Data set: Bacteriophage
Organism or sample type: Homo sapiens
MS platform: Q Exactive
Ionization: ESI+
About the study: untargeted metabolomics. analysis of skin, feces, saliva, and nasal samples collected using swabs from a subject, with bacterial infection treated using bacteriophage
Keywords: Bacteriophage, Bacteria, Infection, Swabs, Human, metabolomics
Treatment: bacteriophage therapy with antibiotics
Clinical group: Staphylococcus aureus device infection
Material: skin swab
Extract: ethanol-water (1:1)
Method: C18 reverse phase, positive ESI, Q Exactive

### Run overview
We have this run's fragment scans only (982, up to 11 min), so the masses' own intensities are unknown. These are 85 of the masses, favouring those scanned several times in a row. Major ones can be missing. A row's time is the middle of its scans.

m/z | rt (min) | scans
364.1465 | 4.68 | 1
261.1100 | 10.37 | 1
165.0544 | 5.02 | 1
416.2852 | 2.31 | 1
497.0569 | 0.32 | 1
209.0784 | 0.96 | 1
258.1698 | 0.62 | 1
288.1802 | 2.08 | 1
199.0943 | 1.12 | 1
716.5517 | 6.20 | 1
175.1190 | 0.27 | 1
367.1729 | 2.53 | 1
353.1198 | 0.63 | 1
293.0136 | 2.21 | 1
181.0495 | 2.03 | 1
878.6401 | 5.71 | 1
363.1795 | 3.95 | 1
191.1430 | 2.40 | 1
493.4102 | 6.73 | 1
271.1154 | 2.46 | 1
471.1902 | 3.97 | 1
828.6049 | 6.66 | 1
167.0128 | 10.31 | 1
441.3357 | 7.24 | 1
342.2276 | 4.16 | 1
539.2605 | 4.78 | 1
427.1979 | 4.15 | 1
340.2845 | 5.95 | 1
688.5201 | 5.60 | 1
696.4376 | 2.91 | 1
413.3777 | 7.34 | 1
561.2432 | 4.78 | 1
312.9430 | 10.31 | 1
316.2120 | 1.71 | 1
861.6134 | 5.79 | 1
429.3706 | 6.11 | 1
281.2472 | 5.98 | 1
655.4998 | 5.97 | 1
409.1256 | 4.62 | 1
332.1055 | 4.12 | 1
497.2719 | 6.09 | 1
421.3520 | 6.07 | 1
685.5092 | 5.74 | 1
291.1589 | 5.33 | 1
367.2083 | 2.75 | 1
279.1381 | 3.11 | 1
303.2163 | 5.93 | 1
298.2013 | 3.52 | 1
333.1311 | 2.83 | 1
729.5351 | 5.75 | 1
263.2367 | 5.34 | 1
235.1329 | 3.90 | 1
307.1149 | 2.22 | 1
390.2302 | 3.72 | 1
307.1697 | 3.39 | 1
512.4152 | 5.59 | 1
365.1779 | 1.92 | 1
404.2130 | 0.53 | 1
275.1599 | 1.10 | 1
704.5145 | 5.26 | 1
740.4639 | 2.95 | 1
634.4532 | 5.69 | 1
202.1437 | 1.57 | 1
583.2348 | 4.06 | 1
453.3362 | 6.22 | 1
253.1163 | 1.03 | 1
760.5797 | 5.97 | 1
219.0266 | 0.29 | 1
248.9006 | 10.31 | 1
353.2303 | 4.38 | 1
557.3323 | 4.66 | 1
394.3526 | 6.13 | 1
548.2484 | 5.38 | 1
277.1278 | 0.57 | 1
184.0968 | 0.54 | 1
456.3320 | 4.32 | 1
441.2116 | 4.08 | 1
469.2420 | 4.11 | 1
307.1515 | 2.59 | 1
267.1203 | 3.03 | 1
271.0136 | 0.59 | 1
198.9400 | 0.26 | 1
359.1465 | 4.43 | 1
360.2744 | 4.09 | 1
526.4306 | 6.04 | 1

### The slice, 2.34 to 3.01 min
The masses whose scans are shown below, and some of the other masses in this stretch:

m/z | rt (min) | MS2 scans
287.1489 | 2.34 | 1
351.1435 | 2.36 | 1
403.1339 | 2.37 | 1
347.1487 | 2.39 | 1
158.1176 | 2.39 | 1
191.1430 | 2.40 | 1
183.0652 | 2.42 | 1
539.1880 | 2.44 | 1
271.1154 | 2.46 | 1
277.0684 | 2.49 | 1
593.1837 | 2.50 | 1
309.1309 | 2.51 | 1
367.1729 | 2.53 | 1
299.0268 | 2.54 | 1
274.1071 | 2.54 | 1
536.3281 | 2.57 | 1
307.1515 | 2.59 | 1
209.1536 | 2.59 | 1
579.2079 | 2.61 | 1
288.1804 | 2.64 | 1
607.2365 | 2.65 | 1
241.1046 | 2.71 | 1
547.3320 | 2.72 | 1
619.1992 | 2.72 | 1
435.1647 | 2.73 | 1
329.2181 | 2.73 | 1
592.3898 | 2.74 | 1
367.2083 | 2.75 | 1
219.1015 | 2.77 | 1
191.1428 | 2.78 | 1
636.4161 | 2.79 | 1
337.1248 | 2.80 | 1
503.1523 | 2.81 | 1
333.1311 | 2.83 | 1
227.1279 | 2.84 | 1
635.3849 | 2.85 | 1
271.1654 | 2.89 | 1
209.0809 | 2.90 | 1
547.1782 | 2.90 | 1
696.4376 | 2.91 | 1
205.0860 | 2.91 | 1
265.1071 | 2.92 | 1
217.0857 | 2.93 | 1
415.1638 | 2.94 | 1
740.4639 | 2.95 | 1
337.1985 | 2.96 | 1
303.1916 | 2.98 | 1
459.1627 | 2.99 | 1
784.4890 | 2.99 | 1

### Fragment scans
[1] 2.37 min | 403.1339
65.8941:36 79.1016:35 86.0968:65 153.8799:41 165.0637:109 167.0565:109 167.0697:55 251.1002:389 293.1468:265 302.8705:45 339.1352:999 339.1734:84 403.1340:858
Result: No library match. Formula: undetermined. Small ions: 167.0565 C6H7N4O2+, 86.0968 C5H12N+.

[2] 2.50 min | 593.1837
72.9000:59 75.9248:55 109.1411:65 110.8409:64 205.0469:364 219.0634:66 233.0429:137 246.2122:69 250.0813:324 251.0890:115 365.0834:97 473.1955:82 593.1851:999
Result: C26H34NaO14+; most likely C26H34O14 as [M+Na]+. No structure assigned.
Ranked candidates for C26H34O14 [M+Na]+: COc1cc(C(=O)OCC2OC(Oc3c(OC)cc(CC(O)CO)cc3OC)C(O)C(O)C2O)cc(OC)c1O (in silico), p=0.11 | other, p=0.89
Fragment ions: 593.1851 precursor | 365.0834 C15H18NaO9+ | 251.0890 C11H16NaO5+ | 250.0813 C11H15NaO5+• | 233.0429 C10H10NaO5+ | 219.0634 C10H12NaO4+ | 205.0469 C9H10NaO4+

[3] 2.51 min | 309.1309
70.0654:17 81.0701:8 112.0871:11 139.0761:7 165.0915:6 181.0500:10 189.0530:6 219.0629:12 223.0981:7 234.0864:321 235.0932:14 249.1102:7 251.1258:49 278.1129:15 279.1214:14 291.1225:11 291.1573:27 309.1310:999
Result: C14H22NaO6+; most likely C14H22O6 as [M+Na]+. No structure assigned.
Ranked candidates for C14H22O6 [M+Na]+: COc1cc(CCCO)cc(OC)c1OC(CO)CO, p=0.48 | other, p=0.52
Fragment ions: 309.1310 precursor | 279.1214 C13H20NaO5+ | 251.1258 C12H20NaO4+ | 235.0932 C11H16NaO4+ | 234.0864 C11H15NaO4+•

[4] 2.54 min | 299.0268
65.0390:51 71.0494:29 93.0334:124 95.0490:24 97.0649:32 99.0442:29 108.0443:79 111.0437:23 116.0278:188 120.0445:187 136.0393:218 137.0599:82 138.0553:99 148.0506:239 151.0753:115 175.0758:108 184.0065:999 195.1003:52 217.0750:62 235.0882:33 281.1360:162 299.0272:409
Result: C10H11N4O3S2+; most likely C10H10N4O3S2 as [M+H]+. No structure assigned. Likely class: Benzene and substituted derivatives.
Ranked candidates for C10H10N4O3S2 [M+H]+: Cc1nnc(NS(=O)(=O)c2ccc(NC=O)cc2)s1 (in silico), p=0.22 | other, p=0.78
Fragment ions: 299.0272 precursor | 184.0065 C7H6NO3S+ | 148.0506 C7H6N3O+ | 138.0553 C7H8NO2+ | 137.0599 C8H9O2+ | 136.0393 C7H6NO2+ | 120.0445 C7H6NO+ | 116.0278 C3H6N3S+ | 108.0443 C6H6NO+ | 93.0334 C6H5O+ | 65.0390 C5H5+

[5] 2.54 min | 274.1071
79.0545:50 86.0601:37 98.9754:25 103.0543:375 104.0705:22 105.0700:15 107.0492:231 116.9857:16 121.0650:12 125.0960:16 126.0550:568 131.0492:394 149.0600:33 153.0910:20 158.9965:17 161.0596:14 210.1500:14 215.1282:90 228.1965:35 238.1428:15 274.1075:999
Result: The ion is C15H16NO4+.
Ranked candidates for C15H15NO4 [M+H]+: Cc1cc(O)cc(=O)n1C(Cc1ccccc1)C(=O)O, p=0.18 | Cc1c(O)c(=O)ccn1C(Cc1ccccc1)C(=O)O, p=0.16 | other, p=0.66
Fragment ions: 274.1075 precursor | 149.0600 C9H9O2+ | 131.0492 C9H7O+ | 126.0550 C6H8NO2+ | 107.0492 C7H7O+ | 103.0543 C8H7+ | 86.0601 C4H8NO+ | 79.0545 C6H7+

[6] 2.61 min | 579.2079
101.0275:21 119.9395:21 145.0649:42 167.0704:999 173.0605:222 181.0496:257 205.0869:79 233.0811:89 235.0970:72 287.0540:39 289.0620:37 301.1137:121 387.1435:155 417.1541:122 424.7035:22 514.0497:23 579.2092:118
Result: The ion is C28H35O13+. Likely class: Lignan glycosides.
Ranked candidates for C28H36O14 [M+H-H2O]+: COc1cc(C2OCC3(OC4OC(CO)C(O)C(O)C4O)C(c4cc(OC)c(O)c(OC)c4)OCC23)cc(OC)c1O, p=0.15 | other, p=0.85
Fragment ions: 579.2092 precursor | 417.1541 C22H25O8+ | 387.1435 C21H23O7+ | 301.1137 C10H21O10+ | 235.0970 C13H15O4+ | 233.0811 C13H13O4+ | 205.0869 C12H13O3+ | 181.0496 C9H9O4+ | 173.0605 C11H9O2+ | 167.0704 C9H11O3+ | 145.0649 C10H9O+

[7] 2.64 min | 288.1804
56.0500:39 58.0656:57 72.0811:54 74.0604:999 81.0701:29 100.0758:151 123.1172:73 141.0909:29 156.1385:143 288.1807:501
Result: C14H26NO5+; most likely C14H25NO5 as [M+H]+. No structure assigned.
Ranked candidates for C14H25NO5 [M+H]+: COC(=O)CCC(=O)OC1CC(C)(C)N(O)C(C)(C)C1, p=0.16 | CC1(C)CC(OC(=O)CCCC(=O)O)CC(C)(C)N1O (in silico), p=0.11 | CC(CC(=O)O)C(=O)OC1CC(C)(C)N(O)C(C)(C)C1, p=0.04 | other, p=0.69
Fragment ions: 288.1807 precursor | 156.1385 C9H18NO+ | 123.1172 C9H15+ | 100.0758 C5H10NO+ | 74.0604 C3H8NO+ | 72.0811 C4H10N+ | 58.0656 C3H8N+

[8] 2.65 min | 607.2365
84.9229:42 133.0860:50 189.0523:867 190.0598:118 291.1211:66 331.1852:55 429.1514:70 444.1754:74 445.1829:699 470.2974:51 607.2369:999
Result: C28H40NaO13+; most likely C28H40O13 as [M+Na]+. No structure assigned. Likely class: Lignan glycosides.
Ranked candidates for C28H40O13 [M+Na]+: COc1cc(CC(CO)C(CO)Cc2cc(OC)c(OC3OC(CO)C(O)C(O)C3O)c(OC)c2)cc(OC)c1O, p=0.45 | COCC(Cc1cc(OC)c(O)c(OC)c1)C(COC1OC(CO)C(O)C(O)C1O)Cc1cc(O)c(O)c(OC)c1, p=0.04 | COc1cc(CC(CO)C(COC2OC(CO)C(O)C(O)C2O)Cc2cc(OC)c(O)c(OC)c2)cc(OC)c1O, p=0.03 | other, p=0.48
Fragment ions: 607.2369 precursor | 445.1829 C22H30NaO8+ | 429.1514 C21H26NaO8+ | 291.1211 C14H20NaO5+ | 190.0598 C9H11NaO3+• | 189.0523 C9H10NaO3+ | 133.0860 C6H13O3+

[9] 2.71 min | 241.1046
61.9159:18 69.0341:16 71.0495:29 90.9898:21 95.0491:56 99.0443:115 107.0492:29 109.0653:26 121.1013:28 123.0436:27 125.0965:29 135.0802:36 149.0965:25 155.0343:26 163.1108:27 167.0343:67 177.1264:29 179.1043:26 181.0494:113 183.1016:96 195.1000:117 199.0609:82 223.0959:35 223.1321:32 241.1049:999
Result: Ion formula probably C10H18NaO5+.
Fragment ions: 241.1049 precursor | 195.1000 C9H16NaO3+ | 183.1016 C10H15O3+ | 179.1043 C9H16NaO2+ | 149.0965 C10H13O+ | 135.0802 C9H11O+ | 125.0965 C8H13O+ | 123.0436 C7H7O2+ | 121.1013 C9H13+ | 109.0653 C7H9O+ | 107.0492 C7H7O+ | 99.0443 C5H7O2+ | 95.0491 C6H7O+ | 71.0495 C4H7O+ | 69.0341 C4H5O+

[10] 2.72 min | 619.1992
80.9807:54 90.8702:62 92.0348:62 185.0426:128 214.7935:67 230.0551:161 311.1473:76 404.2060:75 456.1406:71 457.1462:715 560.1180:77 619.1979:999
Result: C28H36NaO14+; most likely C28H36O14 as [M+Na]+. No structure assigned.
Ranked candidates for C28H36O14 [M+Na]+: COc1cc(C=CCO)cc(OC)c1OC(CO)C(=O)c1cc(OC)c(OC2OC(CO)C(O)C(O)C2O)c(OC)c1 (in silico), p=0.17 | COc1cc(C(=O)C2COC(c3cc(OC)c(OC4OC(CO)C(O)C(O)C4O)c(OC)c3)C2CO)cc(OC)c1O, p=0.04 | COc1cc(C2OCC(C(=O)c3c(OC)cc(OC4OC(CO)C(O)C(O)C4O)cc3OC)C2CO)cc(OC)c1O, p=0.03 | other, p=0.76
Fragment ions: 619.1979 precursor | 457.1462 C22H26NaO9+ | 311.1473 C14H24NaO6+ | 230.0551 C11H11NaO4+• | 185.0426 C6H10NaO5+

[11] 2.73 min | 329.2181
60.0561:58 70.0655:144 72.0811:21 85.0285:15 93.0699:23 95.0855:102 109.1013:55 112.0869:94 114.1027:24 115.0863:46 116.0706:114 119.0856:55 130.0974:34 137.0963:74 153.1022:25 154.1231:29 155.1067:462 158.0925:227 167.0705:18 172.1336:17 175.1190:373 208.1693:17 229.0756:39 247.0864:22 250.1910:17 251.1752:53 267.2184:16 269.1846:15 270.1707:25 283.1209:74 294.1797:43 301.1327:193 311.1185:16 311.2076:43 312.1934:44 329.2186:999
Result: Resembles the [M+H]+ spectrum of a known compound (CCCC=CC(=O)NC(CCCNC(=N)N)C(=O)O, m/z 271.1765); the precursor differs by +C3H6O. That gives C15H28N4O4 ([M+H]+). The link is tentative.
Fragment ions: 329.2186 precursor | 311.2076 C15H27N4O3+ | 270.1707 C14H24NO4+ | 251.1752 C14H23N2O2+ | 175.1190 C6H15N4O2+ | 158.0925 C6H12N3O2+ | 155.1067 C9H15O2+ | 137.0963 C9H13O+ | 130.0974 C5H12N3O+ | 116.0706 C5H10NO2+ | 115.0863 C5H11N2O+ | 114.1027 C5H12N3+ | 112.0869 C5H10N3+ | 72.0811 C4H10N+ | 70.0655 C4H8N+

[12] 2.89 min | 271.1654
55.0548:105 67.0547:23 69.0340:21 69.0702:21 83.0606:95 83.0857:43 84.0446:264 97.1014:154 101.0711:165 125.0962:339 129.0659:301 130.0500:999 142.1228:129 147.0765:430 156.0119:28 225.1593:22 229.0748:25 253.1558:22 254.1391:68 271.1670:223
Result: [M+H]+ of FA 8:1 amide of glutamine, C13H22N2O4; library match, given at the level the spectrum supports. Belongs to N-acyl amide.
Fragment ions: 271.1670 precursor | 254.1391 C13H20NO4+ | 225.1593 C12H21N2O2+ | 147.0765 C5H11N2O3+ | 142.1228 C8H16NO+ | 130.0500 C5H8NO3+ | 129.0659 C5H9N2O2+ | 125.0962 C8H13O+ | 101.0711 C4H9N2O+ | 97.1014 C7H13+ | 84.0446 C4H6NO+ | 83.0857 C6H11+ | 83.0606 C4H7N2+ | 69.0702 C5H9+ | 69.0340 C4H5O+ | 67.0547 C5H7+ | 55.0548 C4H7+

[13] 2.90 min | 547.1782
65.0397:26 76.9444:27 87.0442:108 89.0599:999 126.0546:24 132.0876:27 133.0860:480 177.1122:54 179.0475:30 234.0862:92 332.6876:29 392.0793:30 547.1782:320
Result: C25H32NaO12+; most likely C25H32O12 as [M+Na]+. No structure assigned.
Ranked candidates for C25H32O12 [M+Na]+: COc1cc(C(=O)OCC2OC(Oc3c(OC)cc(CCCO)cc3OC)C(O)C(O)C2O)ccc1O (in silico), p=0.21 | other, p=0.79
Fragment ions: 547.1782 precursor | 177.1122 C8H17O4+ | 133.0860 C6H13O3+ | 89.0599 C4H9O2+ | 87.0442 C4H7O2+

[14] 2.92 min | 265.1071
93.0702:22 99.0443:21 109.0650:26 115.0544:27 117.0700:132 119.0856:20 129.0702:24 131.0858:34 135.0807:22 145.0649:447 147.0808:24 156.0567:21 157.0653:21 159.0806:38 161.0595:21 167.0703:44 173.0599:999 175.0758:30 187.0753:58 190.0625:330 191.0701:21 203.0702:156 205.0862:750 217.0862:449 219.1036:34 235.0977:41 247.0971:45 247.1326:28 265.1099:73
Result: The ion is C14H17O5+.
Fragment ions: 265.1099 precursor | 247.0971 C14H15O4+ | 217.0862 C13H13O3+ | 205.0862 C12H13O3+ | 203.0702 C12H11O3+ | 190.0625 C11H10O3+• | 187.0753 C12H11O2+ | 173.0599 C11H9O2+ | 167.0703 C9H11O3+ | 145.0649 C10H9O+ | 117.0700 C9H9+

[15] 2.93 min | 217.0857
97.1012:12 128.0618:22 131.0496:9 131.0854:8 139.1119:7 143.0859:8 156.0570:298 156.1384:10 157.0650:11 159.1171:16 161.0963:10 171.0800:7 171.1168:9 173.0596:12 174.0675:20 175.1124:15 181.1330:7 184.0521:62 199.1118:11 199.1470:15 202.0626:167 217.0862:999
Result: The ion is C13H13O3+.
Fragment ions: 217.0862 precursor | 202.0626 C12H10O3+• | 184.0521 C12H8O2+• | 173.0596 C11H9O2+ | 156.0570 C11H8O+•

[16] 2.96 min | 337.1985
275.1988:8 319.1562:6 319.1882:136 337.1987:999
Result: The ion is C17H30NaO5+.
Fragment ions: 337.1987 precursor | 319.1882 C17H28NaO4+ | 275.1988 C16H28NaO2+

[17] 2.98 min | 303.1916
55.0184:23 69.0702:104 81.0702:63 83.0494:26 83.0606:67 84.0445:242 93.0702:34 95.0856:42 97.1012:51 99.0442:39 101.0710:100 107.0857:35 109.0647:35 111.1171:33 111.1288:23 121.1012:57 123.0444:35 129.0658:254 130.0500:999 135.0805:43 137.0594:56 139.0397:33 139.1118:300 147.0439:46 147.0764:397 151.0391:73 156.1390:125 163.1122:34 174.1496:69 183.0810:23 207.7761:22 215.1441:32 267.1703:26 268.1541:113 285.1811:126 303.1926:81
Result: C14H27N2O5+; most likely C14H26N2O5 as [M+H]+. No structure assigned. Likely class: Carboxylic acids and derivatives.
Fragment ions: 303.1926 precursor | 285.1811 C14H25N2O4+ | 268.1541 C14H22NO4+ | 174.1496 C9H20NO2+ | 156.1390 C9H18NO+ | 151.0391 C8H7O3+ | 147.0764 C5H11N2O3+ | 147.0439 C9H7O2+ | 139.1118 C9H15O+ | 137.0594 C8H9O2+ | 135.0805 C9H11O+ | 130.0500 C5H8NO3+ | 129.0658 C5H9N2O2+ | 121.1012 C9H13+ | 101.0710 C4H9N2O+ | 97.1012 C7H13+ | 95.0856 C7H11+ | 84.0445 C4H6NO+ | 83.0606 C4H7N2+ | 81.0702 C6H9+ | 69.0702 C5H9+

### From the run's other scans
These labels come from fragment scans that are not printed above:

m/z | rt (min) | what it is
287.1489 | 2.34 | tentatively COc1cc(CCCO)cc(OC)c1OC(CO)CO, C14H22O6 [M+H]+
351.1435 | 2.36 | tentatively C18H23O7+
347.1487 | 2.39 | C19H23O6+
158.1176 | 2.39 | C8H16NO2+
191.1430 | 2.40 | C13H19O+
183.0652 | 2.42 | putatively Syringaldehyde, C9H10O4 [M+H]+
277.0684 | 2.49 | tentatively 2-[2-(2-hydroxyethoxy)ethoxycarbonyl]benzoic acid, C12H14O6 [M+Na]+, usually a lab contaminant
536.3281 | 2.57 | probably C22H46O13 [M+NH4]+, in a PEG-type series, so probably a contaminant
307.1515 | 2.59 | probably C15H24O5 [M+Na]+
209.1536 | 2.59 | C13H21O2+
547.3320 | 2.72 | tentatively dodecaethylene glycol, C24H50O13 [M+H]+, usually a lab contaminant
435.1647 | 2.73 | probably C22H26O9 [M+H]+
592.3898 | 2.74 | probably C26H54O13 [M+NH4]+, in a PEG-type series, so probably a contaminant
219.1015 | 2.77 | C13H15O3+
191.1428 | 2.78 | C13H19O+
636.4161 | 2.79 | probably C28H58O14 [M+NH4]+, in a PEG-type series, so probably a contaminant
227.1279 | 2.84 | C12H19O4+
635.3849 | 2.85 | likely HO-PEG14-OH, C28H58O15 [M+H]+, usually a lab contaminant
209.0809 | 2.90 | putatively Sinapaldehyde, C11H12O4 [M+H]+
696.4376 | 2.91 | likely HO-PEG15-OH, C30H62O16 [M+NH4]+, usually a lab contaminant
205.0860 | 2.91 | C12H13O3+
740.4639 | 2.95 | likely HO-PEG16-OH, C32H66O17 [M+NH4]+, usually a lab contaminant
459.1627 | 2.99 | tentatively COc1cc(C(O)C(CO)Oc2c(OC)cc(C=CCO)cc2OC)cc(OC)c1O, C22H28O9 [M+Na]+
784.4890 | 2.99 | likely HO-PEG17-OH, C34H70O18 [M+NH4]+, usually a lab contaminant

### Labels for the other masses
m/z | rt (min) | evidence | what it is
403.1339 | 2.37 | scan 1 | unassigned
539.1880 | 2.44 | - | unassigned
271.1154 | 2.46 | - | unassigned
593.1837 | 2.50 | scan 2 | probably C26H34O14 [M+Na]+
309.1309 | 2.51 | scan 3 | probably C14H22O6 [M+Na]+
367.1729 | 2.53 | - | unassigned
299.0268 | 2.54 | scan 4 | probably C10H10N4O3S2 [M+H]+
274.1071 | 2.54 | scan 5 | C15H16NO4+
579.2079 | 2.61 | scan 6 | C28H35O13+
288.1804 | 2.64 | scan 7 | probably C14H25NO5 [M+H]+
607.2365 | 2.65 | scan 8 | probably C28H40O13 [M+Na]+
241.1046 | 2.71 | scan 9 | tentatively C10H18NaO5+
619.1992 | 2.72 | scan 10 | probably C28H36O14 [M+Na]+
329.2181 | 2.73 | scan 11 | probably C15H28N4O4 [M+H]+
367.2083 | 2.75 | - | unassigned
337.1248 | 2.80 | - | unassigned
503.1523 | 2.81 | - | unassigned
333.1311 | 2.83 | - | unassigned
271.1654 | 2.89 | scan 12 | putatively FA 8:1 amide of glutamine, C13H22N2O4 [M+H]+
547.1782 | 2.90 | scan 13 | probably C25H32O12 [M+Na]+
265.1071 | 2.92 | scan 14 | C14H17O5+
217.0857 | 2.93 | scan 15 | C13H13O3+
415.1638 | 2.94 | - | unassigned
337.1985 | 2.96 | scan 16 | C17H30NaO5+
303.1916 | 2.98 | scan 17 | probably C14H26N2O5 [M+H]+